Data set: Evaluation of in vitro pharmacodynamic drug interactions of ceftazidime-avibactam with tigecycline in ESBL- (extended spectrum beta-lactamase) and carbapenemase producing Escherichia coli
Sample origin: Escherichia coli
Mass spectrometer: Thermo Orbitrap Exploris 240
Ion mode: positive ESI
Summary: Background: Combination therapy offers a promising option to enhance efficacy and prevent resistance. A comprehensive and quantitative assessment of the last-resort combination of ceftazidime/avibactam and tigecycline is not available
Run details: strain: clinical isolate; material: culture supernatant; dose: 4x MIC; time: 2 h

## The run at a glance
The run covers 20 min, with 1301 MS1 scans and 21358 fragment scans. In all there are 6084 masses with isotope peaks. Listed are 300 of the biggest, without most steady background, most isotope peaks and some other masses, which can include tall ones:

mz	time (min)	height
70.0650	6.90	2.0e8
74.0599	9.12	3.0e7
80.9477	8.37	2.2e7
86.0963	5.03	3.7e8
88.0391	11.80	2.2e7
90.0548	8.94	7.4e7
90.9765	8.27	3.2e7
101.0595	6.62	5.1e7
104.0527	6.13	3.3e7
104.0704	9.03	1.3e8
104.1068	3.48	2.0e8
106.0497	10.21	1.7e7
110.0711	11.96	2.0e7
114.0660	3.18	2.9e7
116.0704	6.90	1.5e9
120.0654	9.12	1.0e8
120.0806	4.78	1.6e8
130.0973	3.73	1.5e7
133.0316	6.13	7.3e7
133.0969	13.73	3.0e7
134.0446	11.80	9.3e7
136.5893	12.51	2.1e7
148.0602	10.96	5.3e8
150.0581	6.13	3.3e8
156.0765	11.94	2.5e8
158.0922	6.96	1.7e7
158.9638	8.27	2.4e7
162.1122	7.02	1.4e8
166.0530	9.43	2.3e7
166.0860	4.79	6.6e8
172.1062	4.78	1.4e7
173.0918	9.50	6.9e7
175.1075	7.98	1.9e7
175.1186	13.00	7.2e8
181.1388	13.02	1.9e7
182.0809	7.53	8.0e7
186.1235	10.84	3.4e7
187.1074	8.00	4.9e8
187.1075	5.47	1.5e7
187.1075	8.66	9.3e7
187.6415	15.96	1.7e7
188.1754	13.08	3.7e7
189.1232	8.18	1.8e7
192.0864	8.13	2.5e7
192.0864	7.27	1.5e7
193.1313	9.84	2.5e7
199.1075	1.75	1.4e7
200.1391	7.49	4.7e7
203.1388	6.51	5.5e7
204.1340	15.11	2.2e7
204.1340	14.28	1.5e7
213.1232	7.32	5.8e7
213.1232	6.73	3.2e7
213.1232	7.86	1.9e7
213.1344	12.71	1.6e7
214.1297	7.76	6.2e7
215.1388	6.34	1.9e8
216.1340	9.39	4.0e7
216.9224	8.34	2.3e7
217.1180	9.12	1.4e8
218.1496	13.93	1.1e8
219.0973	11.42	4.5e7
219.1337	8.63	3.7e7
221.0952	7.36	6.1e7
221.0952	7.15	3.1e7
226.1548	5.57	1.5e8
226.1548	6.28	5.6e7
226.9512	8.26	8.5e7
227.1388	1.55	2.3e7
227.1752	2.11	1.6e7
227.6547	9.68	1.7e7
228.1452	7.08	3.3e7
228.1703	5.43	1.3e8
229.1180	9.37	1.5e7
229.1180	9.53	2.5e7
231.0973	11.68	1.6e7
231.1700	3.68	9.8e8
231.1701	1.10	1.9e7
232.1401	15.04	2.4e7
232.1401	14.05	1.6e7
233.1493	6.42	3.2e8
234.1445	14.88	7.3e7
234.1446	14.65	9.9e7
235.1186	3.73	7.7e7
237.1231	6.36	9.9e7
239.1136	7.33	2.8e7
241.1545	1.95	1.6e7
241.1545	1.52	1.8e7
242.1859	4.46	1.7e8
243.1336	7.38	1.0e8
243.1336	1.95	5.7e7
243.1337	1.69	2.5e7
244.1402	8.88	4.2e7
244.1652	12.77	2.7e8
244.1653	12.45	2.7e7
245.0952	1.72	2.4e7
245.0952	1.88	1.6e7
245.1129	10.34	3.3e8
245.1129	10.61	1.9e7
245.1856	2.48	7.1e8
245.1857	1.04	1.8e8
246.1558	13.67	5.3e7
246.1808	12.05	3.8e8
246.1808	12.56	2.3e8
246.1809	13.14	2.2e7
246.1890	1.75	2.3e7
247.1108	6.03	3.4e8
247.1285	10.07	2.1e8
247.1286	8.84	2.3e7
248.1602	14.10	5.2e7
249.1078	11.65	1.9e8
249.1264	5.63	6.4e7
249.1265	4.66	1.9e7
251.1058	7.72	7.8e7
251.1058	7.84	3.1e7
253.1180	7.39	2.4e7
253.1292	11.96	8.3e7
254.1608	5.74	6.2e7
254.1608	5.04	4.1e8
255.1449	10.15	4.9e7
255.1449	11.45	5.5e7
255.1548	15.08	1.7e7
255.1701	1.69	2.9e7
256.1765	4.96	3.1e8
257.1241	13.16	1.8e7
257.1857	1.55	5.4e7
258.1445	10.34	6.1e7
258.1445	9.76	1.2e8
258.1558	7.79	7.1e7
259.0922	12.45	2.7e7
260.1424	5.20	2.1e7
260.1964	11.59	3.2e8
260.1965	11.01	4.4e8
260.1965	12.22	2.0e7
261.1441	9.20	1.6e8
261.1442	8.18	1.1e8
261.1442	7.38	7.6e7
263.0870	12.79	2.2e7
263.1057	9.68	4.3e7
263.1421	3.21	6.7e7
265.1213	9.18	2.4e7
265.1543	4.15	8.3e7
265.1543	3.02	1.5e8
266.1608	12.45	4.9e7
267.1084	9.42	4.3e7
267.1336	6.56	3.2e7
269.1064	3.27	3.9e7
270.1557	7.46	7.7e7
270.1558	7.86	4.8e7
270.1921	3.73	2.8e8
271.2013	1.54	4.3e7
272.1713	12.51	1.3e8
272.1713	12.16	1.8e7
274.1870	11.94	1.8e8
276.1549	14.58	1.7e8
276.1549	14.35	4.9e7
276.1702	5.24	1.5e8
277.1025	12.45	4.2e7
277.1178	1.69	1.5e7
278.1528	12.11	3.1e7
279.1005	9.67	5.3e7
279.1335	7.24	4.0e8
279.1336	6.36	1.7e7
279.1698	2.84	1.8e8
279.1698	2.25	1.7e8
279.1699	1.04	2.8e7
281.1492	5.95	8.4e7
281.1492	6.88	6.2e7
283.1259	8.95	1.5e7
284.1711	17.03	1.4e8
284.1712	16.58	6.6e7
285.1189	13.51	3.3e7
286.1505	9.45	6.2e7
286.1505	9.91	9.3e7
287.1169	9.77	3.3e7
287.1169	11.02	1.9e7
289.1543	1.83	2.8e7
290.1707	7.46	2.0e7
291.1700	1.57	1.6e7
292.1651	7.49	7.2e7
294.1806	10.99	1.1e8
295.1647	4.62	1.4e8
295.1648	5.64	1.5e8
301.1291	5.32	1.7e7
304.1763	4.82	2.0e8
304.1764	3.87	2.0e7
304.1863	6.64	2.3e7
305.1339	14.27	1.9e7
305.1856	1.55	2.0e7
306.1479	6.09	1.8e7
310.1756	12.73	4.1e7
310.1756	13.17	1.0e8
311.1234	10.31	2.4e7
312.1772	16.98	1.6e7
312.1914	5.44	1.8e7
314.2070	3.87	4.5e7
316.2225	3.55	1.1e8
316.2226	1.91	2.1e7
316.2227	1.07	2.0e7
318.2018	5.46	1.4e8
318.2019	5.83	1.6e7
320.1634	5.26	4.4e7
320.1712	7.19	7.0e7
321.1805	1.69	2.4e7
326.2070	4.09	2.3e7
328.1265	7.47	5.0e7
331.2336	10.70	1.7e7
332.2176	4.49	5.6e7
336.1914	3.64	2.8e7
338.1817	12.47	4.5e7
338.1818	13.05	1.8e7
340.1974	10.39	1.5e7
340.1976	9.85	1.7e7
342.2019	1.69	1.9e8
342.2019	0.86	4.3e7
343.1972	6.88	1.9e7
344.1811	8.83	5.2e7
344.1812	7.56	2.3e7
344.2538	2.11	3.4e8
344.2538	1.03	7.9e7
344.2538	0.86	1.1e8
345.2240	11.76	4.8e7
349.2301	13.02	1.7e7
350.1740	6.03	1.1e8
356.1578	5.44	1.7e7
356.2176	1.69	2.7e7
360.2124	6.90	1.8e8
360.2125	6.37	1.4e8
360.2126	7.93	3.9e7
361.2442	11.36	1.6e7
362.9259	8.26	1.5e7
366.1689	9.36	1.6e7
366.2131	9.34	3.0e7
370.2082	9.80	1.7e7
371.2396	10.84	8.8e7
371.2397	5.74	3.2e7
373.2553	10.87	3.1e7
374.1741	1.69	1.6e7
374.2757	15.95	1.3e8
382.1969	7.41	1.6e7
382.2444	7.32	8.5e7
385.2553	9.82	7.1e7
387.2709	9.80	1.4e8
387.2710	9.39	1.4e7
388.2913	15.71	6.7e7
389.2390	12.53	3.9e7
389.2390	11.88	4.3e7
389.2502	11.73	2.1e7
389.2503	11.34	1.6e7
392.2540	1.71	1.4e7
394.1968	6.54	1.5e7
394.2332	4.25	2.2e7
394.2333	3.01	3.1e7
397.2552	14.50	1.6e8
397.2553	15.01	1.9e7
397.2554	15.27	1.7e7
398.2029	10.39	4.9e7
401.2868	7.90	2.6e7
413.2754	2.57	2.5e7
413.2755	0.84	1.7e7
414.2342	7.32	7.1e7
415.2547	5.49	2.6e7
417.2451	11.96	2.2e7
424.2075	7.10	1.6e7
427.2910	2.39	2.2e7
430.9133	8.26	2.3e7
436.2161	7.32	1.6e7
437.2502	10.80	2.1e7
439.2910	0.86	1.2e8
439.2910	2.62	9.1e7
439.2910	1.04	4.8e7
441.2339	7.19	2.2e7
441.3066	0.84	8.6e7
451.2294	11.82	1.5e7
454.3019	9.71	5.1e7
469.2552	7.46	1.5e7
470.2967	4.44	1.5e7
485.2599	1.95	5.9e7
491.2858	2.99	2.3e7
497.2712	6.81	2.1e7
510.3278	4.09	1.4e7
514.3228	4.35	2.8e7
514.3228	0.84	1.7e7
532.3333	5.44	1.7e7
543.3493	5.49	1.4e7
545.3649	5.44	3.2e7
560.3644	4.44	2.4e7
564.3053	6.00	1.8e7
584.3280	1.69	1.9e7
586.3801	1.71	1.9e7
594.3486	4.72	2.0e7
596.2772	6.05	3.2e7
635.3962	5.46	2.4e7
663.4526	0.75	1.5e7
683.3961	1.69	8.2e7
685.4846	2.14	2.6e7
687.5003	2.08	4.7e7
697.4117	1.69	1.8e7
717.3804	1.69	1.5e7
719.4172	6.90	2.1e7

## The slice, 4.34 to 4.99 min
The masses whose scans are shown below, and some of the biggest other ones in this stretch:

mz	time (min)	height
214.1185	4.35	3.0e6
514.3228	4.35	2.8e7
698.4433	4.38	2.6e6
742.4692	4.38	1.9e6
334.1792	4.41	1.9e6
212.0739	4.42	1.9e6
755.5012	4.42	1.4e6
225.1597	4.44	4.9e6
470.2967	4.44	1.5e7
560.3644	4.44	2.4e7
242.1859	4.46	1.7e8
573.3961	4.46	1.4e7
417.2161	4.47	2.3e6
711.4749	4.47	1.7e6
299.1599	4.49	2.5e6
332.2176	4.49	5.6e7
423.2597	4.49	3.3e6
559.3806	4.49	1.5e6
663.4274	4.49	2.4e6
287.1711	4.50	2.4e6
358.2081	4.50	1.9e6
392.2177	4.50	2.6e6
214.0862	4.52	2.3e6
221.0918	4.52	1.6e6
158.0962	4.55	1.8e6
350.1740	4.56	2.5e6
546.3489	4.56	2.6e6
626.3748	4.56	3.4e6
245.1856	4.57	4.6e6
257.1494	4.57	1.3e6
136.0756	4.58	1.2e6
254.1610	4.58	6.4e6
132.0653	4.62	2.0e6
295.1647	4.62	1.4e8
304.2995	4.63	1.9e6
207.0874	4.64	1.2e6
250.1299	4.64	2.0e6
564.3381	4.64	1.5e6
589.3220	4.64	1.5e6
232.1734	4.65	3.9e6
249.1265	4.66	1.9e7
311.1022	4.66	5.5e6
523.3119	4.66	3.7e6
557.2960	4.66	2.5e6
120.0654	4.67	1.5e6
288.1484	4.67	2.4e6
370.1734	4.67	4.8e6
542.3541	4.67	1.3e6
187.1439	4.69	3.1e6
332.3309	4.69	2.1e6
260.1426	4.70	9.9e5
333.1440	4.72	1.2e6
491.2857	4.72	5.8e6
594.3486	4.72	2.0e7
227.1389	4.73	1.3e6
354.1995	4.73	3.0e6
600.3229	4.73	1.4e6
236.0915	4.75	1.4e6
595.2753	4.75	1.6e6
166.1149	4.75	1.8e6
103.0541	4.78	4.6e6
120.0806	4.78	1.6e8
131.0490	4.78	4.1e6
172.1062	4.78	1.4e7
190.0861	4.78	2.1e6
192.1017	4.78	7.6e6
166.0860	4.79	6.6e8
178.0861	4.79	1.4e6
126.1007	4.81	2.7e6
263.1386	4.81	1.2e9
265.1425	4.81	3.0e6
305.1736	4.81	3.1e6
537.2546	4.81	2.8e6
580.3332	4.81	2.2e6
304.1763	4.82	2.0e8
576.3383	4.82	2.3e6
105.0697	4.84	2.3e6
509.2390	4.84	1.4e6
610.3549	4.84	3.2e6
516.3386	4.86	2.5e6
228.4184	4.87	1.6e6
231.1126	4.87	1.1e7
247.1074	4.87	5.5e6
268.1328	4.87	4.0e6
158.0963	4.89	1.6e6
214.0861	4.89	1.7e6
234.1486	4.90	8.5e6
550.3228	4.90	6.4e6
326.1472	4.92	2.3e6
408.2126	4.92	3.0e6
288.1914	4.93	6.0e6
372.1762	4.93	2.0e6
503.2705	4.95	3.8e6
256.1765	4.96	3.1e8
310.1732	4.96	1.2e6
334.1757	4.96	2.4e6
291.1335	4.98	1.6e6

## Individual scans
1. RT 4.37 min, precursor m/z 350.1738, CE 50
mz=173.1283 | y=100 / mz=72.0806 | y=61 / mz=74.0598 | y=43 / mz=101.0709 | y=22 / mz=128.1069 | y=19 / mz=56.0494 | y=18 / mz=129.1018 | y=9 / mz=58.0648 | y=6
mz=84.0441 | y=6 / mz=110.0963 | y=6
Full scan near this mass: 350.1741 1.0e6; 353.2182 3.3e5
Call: [M+H]+ of C14H27N3O5S; a weak lead is Thr-Val-Met, CSCCC(NC(=O)C(NC(=O)C(N)C(C)O)C(C)C)C(=O)O or something close to it. Confidence 0.67. Likely class: Carboxylic acids and derivatives.
Peaks: 56.0494: C3H6N+; 58.0648: C3H8N+; 72.0806: C4H10N+; 74.0598: C3H8NO+; 84.0441: C4H6NO+; 101.0709: C4H9N2O+; 110.0963: C7H12N+; 128.1069: C7H14NO+; 129.1018: C6H13N2O+; 173.1283: C8H17N2O2+

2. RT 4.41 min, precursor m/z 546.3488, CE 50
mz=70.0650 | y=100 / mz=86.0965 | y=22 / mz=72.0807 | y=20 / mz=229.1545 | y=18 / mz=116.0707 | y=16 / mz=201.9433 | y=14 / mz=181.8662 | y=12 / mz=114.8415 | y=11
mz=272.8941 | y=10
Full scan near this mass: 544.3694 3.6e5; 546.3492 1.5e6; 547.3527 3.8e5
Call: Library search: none. No formula scored well. Small ions: 116.0707 C5H10NO2+, 86.0965 C5H12N+, 72.0807 C4H10N+, 70.0650 C4H8N+. Commonly read as 86.0965 (leucine or isoleucine immonium), 70.0650 (proline immonium), though other structures fit.

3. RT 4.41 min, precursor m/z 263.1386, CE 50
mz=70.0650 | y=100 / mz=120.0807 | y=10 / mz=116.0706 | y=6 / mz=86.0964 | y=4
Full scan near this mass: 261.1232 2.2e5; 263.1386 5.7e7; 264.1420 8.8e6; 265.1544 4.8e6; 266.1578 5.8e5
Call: [M+H]+ of C14H18N2O3; a weak lead is Prolylyphenylalanine, O=C(O)C(Cc1ccccc1)NC(=O)C1CCCN1 or something close to it. Confidence 0.58. Likely class: Carboxylic acids and derivatives.
Peaks: 70.0650: C4H8N+; 116.0706: C5H10NO2+; 120.0807: C8H10N+

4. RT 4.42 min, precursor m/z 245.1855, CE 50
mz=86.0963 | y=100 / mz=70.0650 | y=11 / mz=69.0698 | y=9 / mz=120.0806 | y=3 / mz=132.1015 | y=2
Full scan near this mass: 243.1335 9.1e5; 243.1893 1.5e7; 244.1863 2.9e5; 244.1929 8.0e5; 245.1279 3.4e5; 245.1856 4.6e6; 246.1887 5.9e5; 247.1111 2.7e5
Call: [M+H]+ of C12H24N2O3; a weak lead is H-Leu-Ile-OH, CCC(C)C(NC(=O)C(N)CC(C)C)C(=O)O or something close to it. Confidence 0.58. Likely class: Carboxylic acids and derivatives.
Peaks: 69.0698: C5H9+; 70.0650: C4H8N+; 86.0963: C5H12N+

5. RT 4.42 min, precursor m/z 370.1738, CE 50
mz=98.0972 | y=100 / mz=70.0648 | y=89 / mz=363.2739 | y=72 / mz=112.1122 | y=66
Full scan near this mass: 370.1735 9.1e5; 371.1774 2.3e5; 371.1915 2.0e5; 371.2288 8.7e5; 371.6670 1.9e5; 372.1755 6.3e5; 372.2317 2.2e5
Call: Ion formula probably C15H29KN3O5+. This ion alone may not settle the call. Confidence 0.70.
Peaks: 70.0648: C4H8N+; 98.0972: C6H12N+; 112.1122: C7H14N+

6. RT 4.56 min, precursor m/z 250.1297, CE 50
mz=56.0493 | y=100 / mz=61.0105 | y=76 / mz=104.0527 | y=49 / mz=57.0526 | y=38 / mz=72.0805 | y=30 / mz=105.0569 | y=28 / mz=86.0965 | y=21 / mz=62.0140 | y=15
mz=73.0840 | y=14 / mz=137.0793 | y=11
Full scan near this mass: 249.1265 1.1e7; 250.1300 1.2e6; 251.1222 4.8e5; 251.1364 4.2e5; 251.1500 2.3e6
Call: [M+H]+ of C10H20N2O3S; a weak lead is met-val, CSCCC(N)C(=O)NC(C(=O)O)C(C)C or something close to it. What was isolated is the M+1 isotope of that ion. Confidence 0.58.

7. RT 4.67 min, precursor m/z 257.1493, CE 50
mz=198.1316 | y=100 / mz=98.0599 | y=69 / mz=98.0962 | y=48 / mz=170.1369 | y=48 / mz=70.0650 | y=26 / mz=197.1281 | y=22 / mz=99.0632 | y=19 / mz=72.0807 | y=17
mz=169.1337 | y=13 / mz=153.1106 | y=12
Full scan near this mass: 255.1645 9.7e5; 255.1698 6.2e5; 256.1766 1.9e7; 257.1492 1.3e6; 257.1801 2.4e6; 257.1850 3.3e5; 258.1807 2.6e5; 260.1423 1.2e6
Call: Likely formula C12H20N2O4 ([M+H]+, ion C12H21N2O4+). This scan alone may not settle the call. Confidence 0.71. The spectrum may be mixed.
Candidates for C12H20N2O4 [M+H]+, with the chance of each: CCC(C)C(NC(=O)CN1CCCC1=O)C(=O)O, p=0.09; CC(C)CC(NC(=O)C1CCCN1C=O)C(=O)O (in silico), p=0.05; CCC(C)C(NC(=O)C1CCCN1C=O)C(=O)O (in silico), p=0.05; CC(C)CC(NC(=O)CN1CCCC1=O)C(=O)O, p=0.03; not listed, p=0.78
Peaks: 70.0650: C4H8N+; 72.0807: C4H10N+; 98.0599: C5H8NO+; 98.0962: C6H12N+; 169.1337: C9H17N2O+ (loss of C3H4O3); 197.1281: C10H17N2O2+ (loss of C2H4O2)

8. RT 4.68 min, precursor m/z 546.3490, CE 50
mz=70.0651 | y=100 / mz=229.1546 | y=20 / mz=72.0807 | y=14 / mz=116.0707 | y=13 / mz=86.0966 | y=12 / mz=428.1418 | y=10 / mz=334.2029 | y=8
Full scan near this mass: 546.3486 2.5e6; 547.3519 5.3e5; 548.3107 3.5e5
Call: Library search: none. No formula scored well. Small ions: 116.0707 C5H10NO2+, 86.0966 C5H12N+, 72.0807 C4H10N+, 70.0651 C4H8N+. Commonly read as 70.0651 (proline immonium), though other structures fit.

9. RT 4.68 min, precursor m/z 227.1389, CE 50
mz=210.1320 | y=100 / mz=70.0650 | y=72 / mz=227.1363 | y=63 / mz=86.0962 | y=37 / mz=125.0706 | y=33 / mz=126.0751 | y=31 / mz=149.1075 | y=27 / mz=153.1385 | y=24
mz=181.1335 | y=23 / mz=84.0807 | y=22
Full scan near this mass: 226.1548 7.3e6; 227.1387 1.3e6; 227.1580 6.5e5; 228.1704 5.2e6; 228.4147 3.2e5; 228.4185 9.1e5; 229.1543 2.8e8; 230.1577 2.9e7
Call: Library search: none. No formula scored well. Neutral losses: CH2O2 to 181.1335, C2H2O3 to 153.1385. Small ions: 153.1385 C9H17N2+, 149.1075 C9H13N2+, 125.0706 C6H9N2O+, 86.0962 C5H12N+, 84.0807 C5H10N+, 70.0650 C4H8N+. Commonly read as 86.0962 (leucine or isoleucine immonium), 84.0807 (lysine or pipecolate immonium), 70.0650 (proline immonium), though other structures fit.

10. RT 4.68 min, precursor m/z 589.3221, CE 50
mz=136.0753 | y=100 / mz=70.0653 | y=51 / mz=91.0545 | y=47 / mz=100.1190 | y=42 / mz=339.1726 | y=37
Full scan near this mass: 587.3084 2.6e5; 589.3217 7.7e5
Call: Likely H-Tyr-Leu-OH, CC(C)CC(NC(=O)C(N)Cc1ccc(O)cc1)C(=O)O or a close isomer (C15H22N2O4, [2M+H]+). This ion alone may not settle the call. Confidence 0.83.
Peaks: 70.0653: C4H8N+; 91.0545: C7H7+; 136.0753: C8H10NO+

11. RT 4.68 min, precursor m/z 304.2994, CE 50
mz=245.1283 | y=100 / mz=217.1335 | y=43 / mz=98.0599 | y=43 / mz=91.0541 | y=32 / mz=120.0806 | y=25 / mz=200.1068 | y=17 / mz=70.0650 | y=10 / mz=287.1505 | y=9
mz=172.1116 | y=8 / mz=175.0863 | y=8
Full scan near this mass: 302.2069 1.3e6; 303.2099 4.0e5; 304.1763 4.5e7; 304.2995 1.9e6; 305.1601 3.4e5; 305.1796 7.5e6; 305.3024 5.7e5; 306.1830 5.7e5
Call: Ion formula probably C21H38N+. Some main peaks are unassigned, so the spectrum may be mixed. The spectrum may be mixed.

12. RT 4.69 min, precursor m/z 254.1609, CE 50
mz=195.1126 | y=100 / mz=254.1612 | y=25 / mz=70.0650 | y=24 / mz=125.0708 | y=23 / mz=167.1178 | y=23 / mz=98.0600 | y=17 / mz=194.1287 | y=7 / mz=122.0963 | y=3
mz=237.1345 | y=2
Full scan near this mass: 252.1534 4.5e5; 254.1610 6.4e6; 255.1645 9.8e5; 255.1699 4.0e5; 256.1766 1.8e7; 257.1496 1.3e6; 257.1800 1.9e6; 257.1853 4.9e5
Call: [M+H]+ of C11H19N5O2; a weak lead is Verpacamide A, NC(N)=NCCCC1NC(=O)C2CCCN2C1=O or something close to it. Confidence 0.59. Likely class: Carboxylic acids and derivatives.
Peaks: 70.0650: C4H8N+; 98.0600: C5H8NO+; 125.0708: C6H9N2O+; 167.1178: C9H15N2O+ (loss of C2H5N3O); 194.1287: C10H16N3O+ (loss of CH4N2O); 195.1126: C10H15N2O2+ (loss of CH5N3); 254.1612: C11H20N5O2+ precursor

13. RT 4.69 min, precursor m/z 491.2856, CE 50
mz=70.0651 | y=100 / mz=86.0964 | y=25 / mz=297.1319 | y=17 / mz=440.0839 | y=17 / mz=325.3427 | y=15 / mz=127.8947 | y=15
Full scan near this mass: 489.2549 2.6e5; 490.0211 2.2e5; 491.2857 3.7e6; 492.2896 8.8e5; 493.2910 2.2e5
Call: Likely formula C25H38N4O6 ([M+H]+, ion C25H39N4O6+). This scan alone may not settle the call. Confidence 0.93.
Candidates for C25H38N4O6 [M+H]+, with the chance of each: CC(C)CC(NC(=O)C(N)C(C)C)C(=O)N1CCCC1C(=O)NC(Cc1ccc(O)cc1)C(=O)O (in silico), p=0.07; CCC(C)C(NC(=O)C(N)C(C)C)C(=O)N1CCCC1C(=O)NC(Cc1ccc(O)cc1)C(=O)O (in silico), p=0.04; not listed, p=0.89
Peaks: 70.0651: C4H8N+; 86.0964: C5H12N+; 297.1319: C13H19N3O5+•

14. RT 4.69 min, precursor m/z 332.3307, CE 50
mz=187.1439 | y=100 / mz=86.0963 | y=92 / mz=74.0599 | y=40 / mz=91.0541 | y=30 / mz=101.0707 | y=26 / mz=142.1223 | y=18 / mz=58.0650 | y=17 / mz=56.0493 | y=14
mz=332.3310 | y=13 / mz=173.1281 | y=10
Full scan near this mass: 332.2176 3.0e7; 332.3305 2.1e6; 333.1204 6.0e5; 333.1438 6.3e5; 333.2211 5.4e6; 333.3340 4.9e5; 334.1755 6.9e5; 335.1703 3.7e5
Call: Ion formula probably C23H42N+. Some main peaks are unassigned, so the spectrum may be mixed. The spectrum may be mixed.

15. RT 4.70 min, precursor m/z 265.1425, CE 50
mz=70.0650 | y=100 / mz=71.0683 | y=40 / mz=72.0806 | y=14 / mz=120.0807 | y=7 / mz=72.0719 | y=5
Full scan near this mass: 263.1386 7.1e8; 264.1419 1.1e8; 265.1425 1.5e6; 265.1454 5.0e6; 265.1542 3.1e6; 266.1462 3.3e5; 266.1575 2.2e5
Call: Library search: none. No formula scored well. Small ions: 120.0807 C8H10N+, 72.0806 C4H10N+, 70.0650 C4H8N+. Commonly read as 70.0650 (proline immonium), though other structures fit.

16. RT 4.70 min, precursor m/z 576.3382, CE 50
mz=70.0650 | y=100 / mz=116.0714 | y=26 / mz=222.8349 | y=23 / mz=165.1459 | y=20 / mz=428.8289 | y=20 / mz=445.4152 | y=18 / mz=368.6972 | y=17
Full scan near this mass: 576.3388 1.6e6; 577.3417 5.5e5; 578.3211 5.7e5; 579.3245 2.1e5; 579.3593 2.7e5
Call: Likely formula C29H45N5O7 ([M+H]+, ion C29H46N5O7+). This scan alone may not settle the call. Confidence 0.75.
Peaks: 70.0650: C4H8N+; 116.0714: C5H10NO2+

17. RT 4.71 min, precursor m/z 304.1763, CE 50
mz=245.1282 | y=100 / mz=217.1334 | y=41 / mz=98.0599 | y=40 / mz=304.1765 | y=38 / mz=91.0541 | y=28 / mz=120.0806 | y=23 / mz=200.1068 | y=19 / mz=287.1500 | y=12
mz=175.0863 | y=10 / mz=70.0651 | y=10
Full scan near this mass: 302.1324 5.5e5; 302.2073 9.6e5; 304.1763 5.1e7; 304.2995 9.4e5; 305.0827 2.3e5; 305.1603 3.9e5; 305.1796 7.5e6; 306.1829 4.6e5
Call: Likely N=C(N)NCCCC1NC(=O)C(Cc2ccccc2)NC1=O or a close isomer (C15H21N5O2, [M+H]+). Confidence 0.77.
Peaks: 70.0651: C4H8N+; 91.0541: C7H7+; 98.0599: C5H8NO+; 120.0806: C8H10N+; 175.0863: C10H11N2O+; 200.1068: C13H14NO+; 217.1334: C13H17N2O+ (loss of C2H5N3O); 245.1282: C14H17N2O2+ (loss of CH5N3); 287.1500: C15H19N4O2+ (loss of NH3); 304.1765: C15H22N5O2+ precursor

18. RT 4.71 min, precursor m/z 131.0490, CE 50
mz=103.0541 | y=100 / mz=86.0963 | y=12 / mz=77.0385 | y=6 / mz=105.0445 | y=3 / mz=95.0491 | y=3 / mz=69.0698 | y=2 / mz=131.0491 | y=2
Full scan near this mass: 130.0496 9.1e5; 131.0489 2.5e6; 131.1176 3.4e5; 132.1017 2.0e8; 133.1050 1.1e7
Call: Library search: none. No formula scored well. Neutral losses: CO to 103.0541. Small ions: 103.0541 C8H7+, 77.0385 C6H5+.

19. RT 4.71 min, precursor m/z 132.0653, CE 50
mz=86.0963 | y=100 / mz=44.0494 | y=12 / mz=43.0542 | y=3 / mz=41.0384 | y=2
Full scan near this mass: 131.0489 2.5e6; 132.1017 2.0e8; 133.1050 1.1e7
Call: Ion formula probably C5H10NO3+. Some main peaks are unassigned, so the spectrum may be mixed. The spectrum may be mixed.

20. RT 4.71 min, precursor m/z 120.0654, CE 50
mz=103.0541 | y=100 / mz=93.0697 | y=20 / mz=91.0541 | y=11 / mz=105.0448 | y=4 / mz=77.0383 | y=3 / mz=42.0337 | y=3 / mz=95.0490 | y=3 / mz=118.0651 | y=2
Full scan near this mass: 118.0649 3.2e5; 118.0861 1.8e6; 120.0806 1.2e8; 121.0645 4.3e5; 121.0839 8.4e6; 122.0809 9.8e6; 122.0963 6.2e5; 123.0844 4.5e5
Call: Composition C4H10NO3+; not identified further. This scan alone may not settle the call. The spectrum may be mixed.

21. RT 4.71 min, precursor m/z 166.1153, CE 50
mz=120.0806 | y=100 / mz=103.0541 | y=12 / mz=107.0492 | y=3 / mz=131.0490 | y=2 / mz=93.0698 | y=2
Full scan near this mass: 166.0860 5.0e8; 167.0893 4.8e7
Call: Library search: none. No formula scored well. The spectrum may be mixed.

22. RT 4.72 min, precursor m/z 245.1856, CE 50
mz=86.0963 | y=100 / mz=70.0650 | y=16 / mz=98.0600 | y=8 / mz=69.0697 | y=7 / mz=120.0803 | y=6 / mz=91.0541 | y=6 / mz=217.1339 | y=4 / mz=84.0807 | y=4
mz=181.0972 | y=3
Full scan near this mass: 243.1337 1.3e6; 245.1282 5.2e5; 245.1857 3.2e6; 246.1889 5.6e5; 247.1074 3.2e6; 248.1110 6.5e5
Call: [M+H]+ of C12H24N2O3; a weak lead is H-Leu-Ile-OH, CCC(C)C(NC(=O)C(N)CC(C)C)C(=O)O or something close to it. Confidence 0.56.
Peaks: 69.0697: C5H9+; 70.0650: C4H8N+; 86.0963: C5H12N+; 91.0541: C7H7+; 98.0600: C5H8NO+; 120.0803: C8H10N+

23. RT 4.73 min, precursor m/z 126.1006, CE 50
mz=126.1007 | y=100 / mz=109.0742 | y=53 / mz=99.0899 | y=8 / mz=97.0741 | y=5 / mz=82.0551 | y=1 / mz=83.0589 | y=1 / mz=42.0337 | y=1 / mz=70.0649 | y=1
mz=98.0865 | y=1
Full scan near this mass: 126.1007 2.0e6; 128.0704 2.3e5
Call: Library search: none. No formula scored well. Neutral losses: NH3 to 109.0742, HCN to 99.0899.

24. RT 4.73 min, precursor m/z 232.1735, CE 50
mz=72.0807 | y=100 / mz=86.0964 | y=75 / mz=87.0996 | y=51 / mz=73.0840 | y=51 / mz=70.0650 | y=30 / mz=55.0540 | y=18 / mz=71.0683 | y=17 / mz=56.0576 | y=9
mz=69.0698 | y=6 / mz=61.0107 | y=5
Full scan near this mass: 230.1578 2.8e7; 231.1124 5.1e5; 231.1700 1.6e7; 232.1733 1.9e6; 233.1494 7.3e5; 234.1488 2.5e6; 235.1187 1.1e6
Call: [M+H]+ of C11H22N2O3; a weak lead is ValylIsoleucine, CCC(C)C(NC(=O)C(N)C(C)C)C(=O)O or something close to it. Confidence 0.51. Likely class: Carboxylic acids and derivatives. What was isolated is the M+1 isotope of that ion.

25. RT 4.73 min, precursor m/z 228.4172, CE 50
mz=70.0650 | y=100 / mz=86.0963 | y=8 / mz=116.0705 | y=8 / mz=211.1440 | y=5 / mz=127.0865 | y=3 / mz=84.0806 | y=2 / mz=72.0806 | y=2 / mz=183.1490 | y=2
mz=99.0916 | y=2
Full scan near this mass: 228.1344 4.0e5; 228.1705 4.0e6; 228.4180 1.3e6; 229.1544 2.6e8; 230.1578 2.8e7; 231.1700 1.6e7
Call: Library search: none. No formula scored well. The spectrum may be mixed.

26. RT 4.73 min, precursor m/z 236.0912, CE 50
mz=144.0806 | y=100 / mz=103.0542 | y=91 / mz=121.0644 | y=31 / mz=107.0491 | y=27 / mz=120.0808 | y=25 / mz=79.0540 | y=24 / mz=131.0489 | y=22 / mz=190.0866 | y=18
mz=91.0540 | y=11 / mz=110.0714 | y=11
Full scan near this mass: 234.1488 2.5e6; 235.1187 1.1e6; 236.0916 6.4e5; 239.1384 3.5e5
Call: Likely formula C12H13NO4 ([M+H]+, ion C12H14NO4+). Confidence 0.87.
Candidates for C12H13NO4 [M+H]+, with the chance of each: CC(=NC(Cc1ccccc1)C(=O)O)C(=O)O (in silico), p=0.09; 2-(2-carboxyethylideneamino)-3-phenylpropanoic acid, O=C(O)CC=NC(Cc1ccccc1)C(=O)O, p=0.04; 2-(2-oxopropanoylamino)-3-phenylpropanoic acid, CC(=O)C(=O)NC(Cc1ccccc1)C(=O)O, p=0.03; not listed, p=0.84
Peaks: 79.0540: C6H7+; 91.0540: C7H7+; 103.0542: C8H7+; 107.0491: C7H7O+; 120.0808: C8H10N+; 121.0644: C8H9O+; 131.0489: C9H7O+; 144.0806: C10H10N+ (loss of C2H4O4); 190.0866: C11H12NO2+ (loss of CH2O2)

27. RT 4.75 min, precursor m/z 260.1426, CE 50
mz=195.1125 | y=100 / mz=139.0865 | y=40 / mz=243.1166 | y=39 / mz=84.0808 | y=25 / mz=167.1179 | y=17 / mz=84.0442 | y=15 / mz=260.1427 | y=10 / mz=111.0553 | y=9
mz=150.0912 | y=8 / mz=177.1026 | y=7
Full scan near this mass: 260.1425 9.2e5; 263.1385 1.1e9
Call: Likely formula C11H21N3O2S ([M+H]+, ion C11H22N3O2S+). Confidence 0.87.
Peaks: 84.0442: C4H6NO+; 84.0808: C5H10N+; 111.0553: C5H7N2O+; 139.0865: C7H11N2O+; 150.0912: C9H12NO+; 167.1179: C9H15N2O+ (loss of C2H7NOS); 177.1026: C10H13N2O+; 195.1125: C10H15N2O2+; 243.1166: C11H19N2O2S+ (loss of NH3); 260.1427: C11H22N3O2S+ precursor

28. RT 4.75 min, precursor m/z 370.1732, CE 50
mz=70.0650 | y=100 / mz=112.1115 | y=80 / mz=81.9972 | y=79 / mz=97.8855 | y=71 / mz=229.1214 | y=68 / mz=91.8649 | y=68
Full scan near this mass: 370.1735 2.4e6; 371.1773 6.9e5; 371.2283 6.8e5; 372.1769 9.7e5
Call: Composition C15H29KN3O5+; not identified further. This ion alone may not settle the call.

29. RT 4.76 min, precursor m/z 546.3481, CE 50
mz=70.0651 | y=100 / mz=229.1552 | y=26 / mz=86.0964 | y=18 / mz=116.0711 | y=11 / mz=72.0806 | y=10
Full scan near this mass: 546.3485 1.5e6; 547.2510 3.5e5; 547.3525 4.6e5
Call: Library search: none. No formula scored well. Small ions: 86.0964 C5H12N+, 72.0806 C4H10N+, 70.0651 C4H8N+. Commonly read as 86.0964 (leucine or isoleucine immonium), 70.0651 (proline immonium), though other structures fit.

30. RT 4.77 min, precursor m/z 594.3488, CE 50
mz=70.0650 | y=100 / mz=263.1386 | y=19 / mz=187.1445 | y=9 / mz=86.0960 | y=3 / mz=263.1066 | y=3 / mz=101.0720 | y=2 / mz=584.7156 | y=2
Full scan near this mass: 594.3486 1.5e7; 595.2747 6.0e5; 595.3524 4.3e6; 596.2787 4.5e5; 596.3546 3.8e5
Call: Ion formula probably C29H48N5O8+. Confidence 0.76.
Peaks: 70.0650: C4H8N+; 187.1445: C9H19N2O2+; 263.1386: C14H19N2O3+

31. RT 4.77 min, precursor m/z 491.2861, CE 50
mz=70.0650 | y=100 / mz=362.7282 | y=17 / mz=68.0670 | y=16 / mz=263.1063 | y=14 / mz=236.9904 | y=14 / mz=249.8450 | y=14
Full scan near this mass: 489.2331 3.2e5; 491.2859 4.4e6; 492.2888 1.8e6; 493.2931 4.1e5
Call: Likely formula C25H38N4O6 ([M+H]+, ion C25H39N4O6+). This scan alone may not settle the call. Confidence 0.93.
Candidates for C25H38N4O6 [M+H]+, with the chance of each: CC(C)CC(NC(=O)C(N)C(C)C)C(=O)N1CCCC1C(=O)NC(Cc1ccc(O)cc1)C(=O)O (in silico), p=0.07; CCC(C)C(NC(=O)C(N)C(C)C)C(=O)N1CCCC1C(=O)NC(Cc1ccc(O)cc1)C(=O)O (in silico), p=0.04; not listed, p=0.89
Peaks: 70.0650: C4H8N+; 263.1063: C18H15O2+

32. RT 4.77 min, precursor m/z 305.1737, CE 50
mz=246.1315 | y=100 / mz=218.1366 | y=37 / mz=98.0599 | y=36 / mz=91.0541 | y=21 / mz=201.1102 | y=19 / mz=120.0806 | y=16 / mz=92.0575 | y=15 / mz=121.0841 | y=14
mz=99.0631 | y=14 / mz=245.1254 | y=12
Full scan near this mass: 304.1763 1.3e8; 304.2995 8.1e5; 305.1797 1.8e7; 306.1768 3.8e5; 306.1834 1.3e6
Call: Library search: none. No formula scored well. Small ions: 120.0806 C8H10N+, 98.0599 C5H8NO+, 91.0541 C7H7+. Commonly read as 120.0806 (phenylalanine immonium), 91.0541 (benzyl or tropylium), though other structures fit. The spectrum may be mixed.

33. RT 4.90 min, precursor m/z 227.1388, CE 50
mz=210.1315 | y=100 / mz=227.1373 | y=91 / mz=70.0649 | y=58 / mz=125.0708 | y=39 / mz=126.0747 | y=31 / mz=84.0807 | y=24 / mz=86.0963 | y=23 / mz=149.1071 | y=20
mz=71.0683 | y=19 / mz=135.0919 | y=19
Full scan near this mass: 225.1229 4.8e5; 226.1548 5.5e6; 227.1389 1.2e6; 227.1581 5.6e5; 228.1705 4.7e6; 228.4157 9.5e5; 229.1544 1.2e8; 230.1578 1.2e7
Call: Likely formula C11H18N2O3 ([M+H]+, ion C11H19N2O3+). Confidence 0.92.
Peaks: 70.0649: C4H8N+; 84.0807: C5H10N+; 86.0963: C5H12N+; 125.0708: C6H9N2O+; 135.0919: C8H11N2+ (loss of C3H8O3); 149.1071: C9H13N2+ (loss of C2H6O3); 227.1373: C11H19N2O3+ precursor

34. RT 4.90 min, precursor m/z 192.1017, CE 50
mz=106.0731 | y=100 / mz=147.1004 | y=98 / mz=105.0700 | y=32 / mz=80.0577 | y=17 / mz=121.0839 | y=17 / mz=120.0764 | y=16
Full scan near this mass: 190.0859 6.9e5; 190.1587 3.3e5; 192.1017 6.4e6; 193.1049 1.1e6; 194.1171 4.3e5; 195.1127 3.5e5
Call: Composition C11H14NO2+; not identified further. This scan alone may not settle the call. Some main peaks are unassigned, so the spectrum may be mixed.

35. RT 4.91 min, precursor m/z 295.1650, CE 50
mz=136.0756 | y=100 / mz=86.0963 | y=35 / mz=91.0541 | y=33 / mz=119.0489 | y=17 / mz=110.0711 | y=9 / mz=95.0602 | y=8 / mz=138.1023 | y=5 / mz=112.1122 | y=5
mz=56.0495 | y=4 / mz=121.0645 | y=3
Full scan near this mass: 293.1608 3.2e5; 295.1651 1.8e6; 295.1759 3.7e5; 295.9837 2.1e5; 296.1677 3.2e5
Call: This mass peaks at the same time as that of scan 10, and together they fit one molecule, C15H22N2O4, as [2M+H]+ there and [M+H]+ here. Going by this scan only: [M+H]+ of C15H22N2O4; a weak lead is H-Tyr-Ile-OH, CCC(C)C(NC(=O)C(N)Cc1ccc(O)cc1)C(=O)O or something close to it. Confidence 0.63. Likely class: Carboxylic acids and derivatives.
Candidates for C15H22N2O4 [M+H]+, with the chance of each: H-Tyr-Ile-OH, CCC(C)C(NC(=O)C(N)Cc1ccc(O)cc1)C(=O)O, p=0.26; H-Tyr-Leu-OH, CC(C)CC(NC(=O)C(N)Cc1ccc(O)cc1)C(=O)O, p=0.07; not listed, p=0.67
Peaks: 86.0963: C5H12N+; 91.0541: C7H7+; 95.0602: C5H7N2+; 112.1122: C7H14N+; 119.0489: C8H7O+; 136.0756: C8H10NO+

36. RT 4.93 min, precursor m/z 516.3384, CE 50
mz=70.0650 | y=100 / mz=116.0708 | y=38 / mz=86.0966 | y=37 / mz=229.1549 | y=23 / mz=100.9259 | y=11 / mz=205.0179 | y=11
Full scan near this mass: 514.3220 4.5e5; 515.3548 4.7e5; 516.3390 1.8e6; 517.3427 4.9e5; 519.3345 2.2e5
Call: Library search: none. No formula scored well. Small ions: 116.0708 C5H10NO2+, 86.0966 C5H12N+, 70.0650 C4H8N+. Commonly read as 86.0966 (leucine or isoleucine immonium), 70.0650 (proline immonium), though other structures fit.

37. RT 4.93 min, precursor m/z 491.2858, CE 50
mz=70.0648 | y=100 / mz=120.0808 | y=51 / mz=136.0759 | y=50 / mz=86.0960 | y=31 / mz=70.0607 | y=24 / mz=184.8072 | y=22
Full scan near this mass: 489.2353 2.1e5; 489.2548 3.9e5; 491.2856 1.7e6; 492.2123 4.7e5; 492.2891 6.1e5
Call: Ion formula probably C25H39N4O6+. This spectrum alone may not be enough to confirm it. Confidence 0.82.
Peaks: 70.0648: C4H8N+; 86.0960: C5H12N+; 120.0808: C8H10N+; 136.0759: C8H10NO+

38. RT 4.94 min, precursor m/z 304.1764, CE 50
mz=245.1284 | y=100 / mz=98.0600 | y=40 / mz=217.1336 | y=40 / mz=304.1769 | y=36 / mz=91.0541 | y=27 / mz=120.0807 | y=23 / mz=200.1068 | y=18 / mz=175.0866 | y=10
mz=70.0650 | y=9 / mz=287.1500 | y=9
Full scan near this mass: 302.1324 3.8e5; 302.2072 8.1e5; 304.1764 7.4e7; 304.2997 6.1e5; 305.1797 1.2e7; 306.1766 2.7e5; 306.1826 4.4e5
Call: Likely N=C(N)NCCCC1NC(=O)C(Cc2ccccc2)NC1=O or a close isomer (C15H21N5O2, [M+H]+). Confidence 0.77. Likely class: Carboxylic acids and derivatives.
Peaks: 70.0650: C4H8N+; 91.0541: C7H7+; 98.0600: C5H8NO+; 120.0807: C8H10N+; 175.0866: C10H11N2O+; 200.1068: C13H14NO+; 217.1336: C13H17N2O+ (loss of C2H5N3O); 245.1284: C14H17N2O2+ (loss of CH5N3); 287.1500: C15H19N4O2+ (loss of NH3); 304.1769: C15H22N5O2+ precursor

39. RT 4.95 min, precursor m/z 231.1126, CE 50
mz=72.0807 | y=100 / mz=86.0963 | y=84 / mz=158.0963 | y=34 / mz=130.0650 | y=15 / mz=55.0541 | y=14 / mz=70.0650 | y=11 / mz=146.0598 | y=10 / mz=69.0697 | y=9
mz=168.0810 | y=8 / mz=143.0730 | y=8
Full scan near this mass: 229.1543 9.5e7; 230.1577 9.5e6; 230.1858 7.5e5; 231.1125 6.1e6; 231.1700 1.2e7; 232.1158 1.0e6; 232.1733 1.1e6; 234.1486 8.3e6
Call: Likely Tetrahydroharman-3-carboxylic acid, CC1NC(C(=O)O)Cc2c1[nH]c1ccccc21 (C13H14N2O2, [M+H]+). Confidence 0.77. The spectrum may be mixed.
Candidates for C13H14N2O2 [M+H]+, with the chance of each: Tetrahydroharman-3-carboxylic acid, CC1NC(C(=O)O)Cc2c1[nH]c1ccccc21, p=0.77; CC1c2c([nH]c3ccccc23)CNC1C(=O)O, p=0.04; not listed, p=0.19
Peaks: 55.0541: C4H7+; 69.0697: C5H9+; 70.0650: C4H8N+; 72.0807: C4H10N+; 130.0650: C9H8N+ indolylmethyl (quinolinium); 146.0598: C9H8NO+ (loss of C4H7NO); 158.0963: C11H12N+ (loss of C2H3NO2); 168.0810: C12H10N+ (loss of CH5NO2)

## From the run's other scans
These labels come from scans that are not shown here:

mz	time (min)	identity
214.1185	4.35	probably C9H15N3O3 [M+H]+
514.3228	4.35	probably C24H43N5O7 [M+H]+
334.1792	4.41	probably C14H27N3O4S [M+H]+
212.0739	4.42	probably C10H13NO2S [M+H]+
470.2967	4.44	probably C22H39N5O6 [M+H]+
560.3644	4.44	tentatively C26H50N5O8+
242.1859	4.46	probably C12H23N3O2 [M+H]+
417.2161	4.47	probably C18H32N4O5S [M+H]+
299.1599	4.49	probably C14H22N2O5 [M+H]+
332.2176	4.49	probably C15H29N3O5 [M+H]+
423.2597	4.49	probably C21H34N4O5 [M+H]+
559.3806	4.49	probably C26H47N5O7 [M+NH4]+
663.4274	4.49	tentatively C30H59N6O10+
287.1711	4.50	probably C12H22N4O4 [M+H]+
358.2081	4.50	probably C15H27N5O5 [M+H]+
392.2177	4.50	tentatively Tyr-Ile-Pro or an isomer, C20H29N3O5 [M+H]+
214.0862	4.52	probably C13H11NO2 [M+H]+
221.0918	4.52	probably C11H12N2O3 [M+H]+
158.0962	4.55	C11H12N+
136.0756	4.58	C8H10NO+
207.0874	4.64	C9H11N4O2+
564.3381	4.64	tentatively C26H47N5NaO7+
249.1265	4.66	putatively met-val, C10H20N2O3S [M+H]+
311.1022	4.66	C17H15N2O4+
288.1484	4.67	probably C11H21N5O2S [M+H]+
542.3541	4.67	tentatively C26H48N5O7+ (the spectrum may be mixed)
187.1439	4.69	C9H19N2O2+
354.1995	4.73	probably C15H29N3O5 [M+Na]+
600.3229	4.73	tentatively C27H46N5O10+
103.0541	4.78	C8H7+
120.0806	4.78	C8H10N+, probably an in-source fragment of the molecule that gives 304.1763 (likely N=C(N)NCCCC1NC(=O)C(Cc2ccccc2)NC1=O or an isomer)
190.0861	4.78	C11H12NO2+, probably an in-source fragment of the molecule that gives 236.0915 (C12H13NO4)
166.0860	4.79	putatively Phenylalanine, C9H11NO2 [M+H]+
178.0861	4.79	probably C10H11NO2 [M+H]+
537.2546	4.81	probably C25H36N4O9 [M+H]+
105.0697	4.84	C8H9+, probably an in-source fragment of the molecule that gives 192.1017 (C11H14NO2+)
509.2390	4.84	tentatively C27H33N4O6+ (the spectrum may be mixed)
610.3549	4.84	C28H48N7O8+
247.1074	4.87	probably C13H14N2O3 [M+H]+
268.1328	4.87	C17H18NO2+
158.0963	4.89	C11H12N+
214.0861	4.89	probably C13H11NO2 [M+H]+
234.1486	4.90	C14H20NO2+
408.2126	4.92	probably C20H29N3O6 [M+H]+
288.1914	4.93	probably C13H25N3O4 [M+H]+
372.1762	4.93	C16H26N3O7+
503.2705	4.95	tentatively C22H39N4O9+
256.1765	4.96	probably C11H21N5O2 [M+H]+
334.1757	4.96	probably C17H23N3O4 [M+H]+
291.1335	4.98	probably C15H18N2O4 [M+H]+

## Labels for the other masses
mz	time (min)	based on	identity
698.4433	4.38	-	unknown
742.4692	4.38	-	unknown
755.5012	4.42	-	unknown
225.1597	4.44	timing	probably [M+H-NH3]+ of the molecule that gives 242.1859 (C12H23N3O2)
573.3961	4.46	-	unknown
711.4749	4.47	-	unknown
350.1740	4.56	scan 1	tentatively Thr-Val-Met or an isomer, C14H27N3O5S [M+H]+
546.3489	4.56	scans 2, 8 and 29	unknown
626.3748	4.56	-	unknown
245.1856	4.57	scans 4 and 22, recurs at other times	tentatively H-Leu-Ile-OH or an isomer, C12H24N2O3 [M+H]+ (perhaps background, or a peak's tail)
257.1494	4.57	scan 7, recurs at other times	probably C12H20N2O4 [M+H]+ (the spectrum may be mixed) (perhaps background, or a peak's tail)
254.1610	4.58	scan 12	tentatively Verpacamide A or an isomer, C11H19N5O2 [M+H]+
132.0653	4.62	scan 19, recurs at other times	tentatively C5H10NO3+ (the spectrum may be mixed) (perhaps background, or a peak's tail)
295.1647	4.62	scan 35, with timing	tentatively H-Tyr-Ile-OH or an isomer, C15H22N2O4 [M+H]+, though it may just be [M+H]+ of the molecule that gives 589.3220 (likely H-Tyr-Leu-OH or an isomer)
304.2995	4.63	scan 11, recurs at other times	tentatively C21H38N+ (the spectrum may be mixed) (perhaps background, or a peak's tail)
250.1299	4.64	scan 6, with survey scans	probably an isotope peak of 249.1265
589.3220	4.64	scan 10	likely H-Tyr-Leu-OH or an isomer, C15H22N2O4 [2M+H]+
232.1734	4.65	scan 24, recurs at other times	perhaps an isotope peak of C11H23N2O3+ (perhaps background, or a peak's tail)
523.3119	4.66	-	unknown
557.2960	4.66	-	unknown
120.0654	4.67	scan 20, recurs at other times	probably C4H10NO3+ (the spectrum may be mixed) (perhaps background, or a peak's tail)
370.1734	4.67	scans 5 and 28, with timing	probably [M+K]+ of the molecule that gives 354.1995 (C15H29N3O5)
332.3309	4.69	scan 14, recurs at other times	tentatively C23H42N+ (the spectrum may be mixed) (perhaps background, or a peak's tail)
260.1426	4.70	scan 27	probably C11H21N3O2S [M+H]+
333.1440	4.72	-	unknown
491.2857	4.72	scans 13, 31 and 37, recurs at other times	probably C25H38N4O6 [M+H]+ (perhaps background, or a peak's tail)
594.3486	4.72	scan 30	tentatively C29H48N5O8+
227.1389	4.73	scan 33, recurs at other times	probably C11H18N2O3 [M+H]+ (perhaps background, or a peak's tail)
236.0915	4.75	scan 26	probably C12H13NO4 [M+H]+
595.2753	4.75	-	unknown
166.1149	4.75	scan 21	unknown
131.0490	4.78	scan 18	unknown
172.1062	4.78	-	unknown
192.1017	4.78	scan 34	probably C11H14NO2+ (the spectrum may be mixed)
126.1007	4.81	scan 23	unknown
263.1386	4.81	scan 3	tentatively Prolylyphenylalanine or an isomer, C14H18N2O3 [M+H]+
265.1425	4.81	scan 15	unknown
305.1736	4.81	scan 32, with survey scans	probably an isotope peak of 304.1763
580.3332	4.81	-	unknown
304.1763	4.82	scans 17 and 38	likely N=C(N)NCCCC1NC(=O)C(Cc2ccccc2)NC1=O or an isomer, C15H21N5O2 [M+H]+
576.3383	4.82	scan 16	probably C29H45N5O7 [M+H]+
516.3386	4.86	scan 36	unknown
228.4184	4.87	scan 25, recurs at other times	unknown (perhaps background, or a peak's tail)
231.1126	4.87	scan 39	likely Tetrahydroharman-3-carboxylic acid, C13H14N2O2 [M+H]+ (the spectrum may be mixed)
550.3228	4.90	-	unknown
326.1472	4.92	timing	probably [M+K]+ of the molecule that gives 288.1914 (C13H25N3O4)
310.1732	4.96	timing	probably [M+Na]+ of the molecule that gives 288.1914 (C13H25N3O4)

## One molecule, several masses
- At 4.46 min, 2 masses probably come from one molecule, C12H23N3O2: 242.1859 [M+H]+ and 225.1597 [M+H-NH3]+.
- At 4.73 min, 2 masses probably come from one molecule, C15H29N3O5: 354.1995 [M+Na]+ and 370.1734 [M+K]+.
- At 4.75 min, 2 masses probably come from one molecule, C12H13NO4: 236.0915 [M+H]+ and 190.0861 fragment.
- At 4.82 min, 2 masses probably come from one molecule, likely N=C(N)NCCCC1NC(=O)C(Cc2ccccc2)NC1=O or an isomer (C15H21N5O2): 304.1763 [M+H]+ and 120.0806 fragment.
- At 4.93 min, 3 masses probably come from one molecule, C13H25N3O4: 288.1914 [M+H]+, 310.1732 [M+Na]+ and 326.1472 [M+K]+.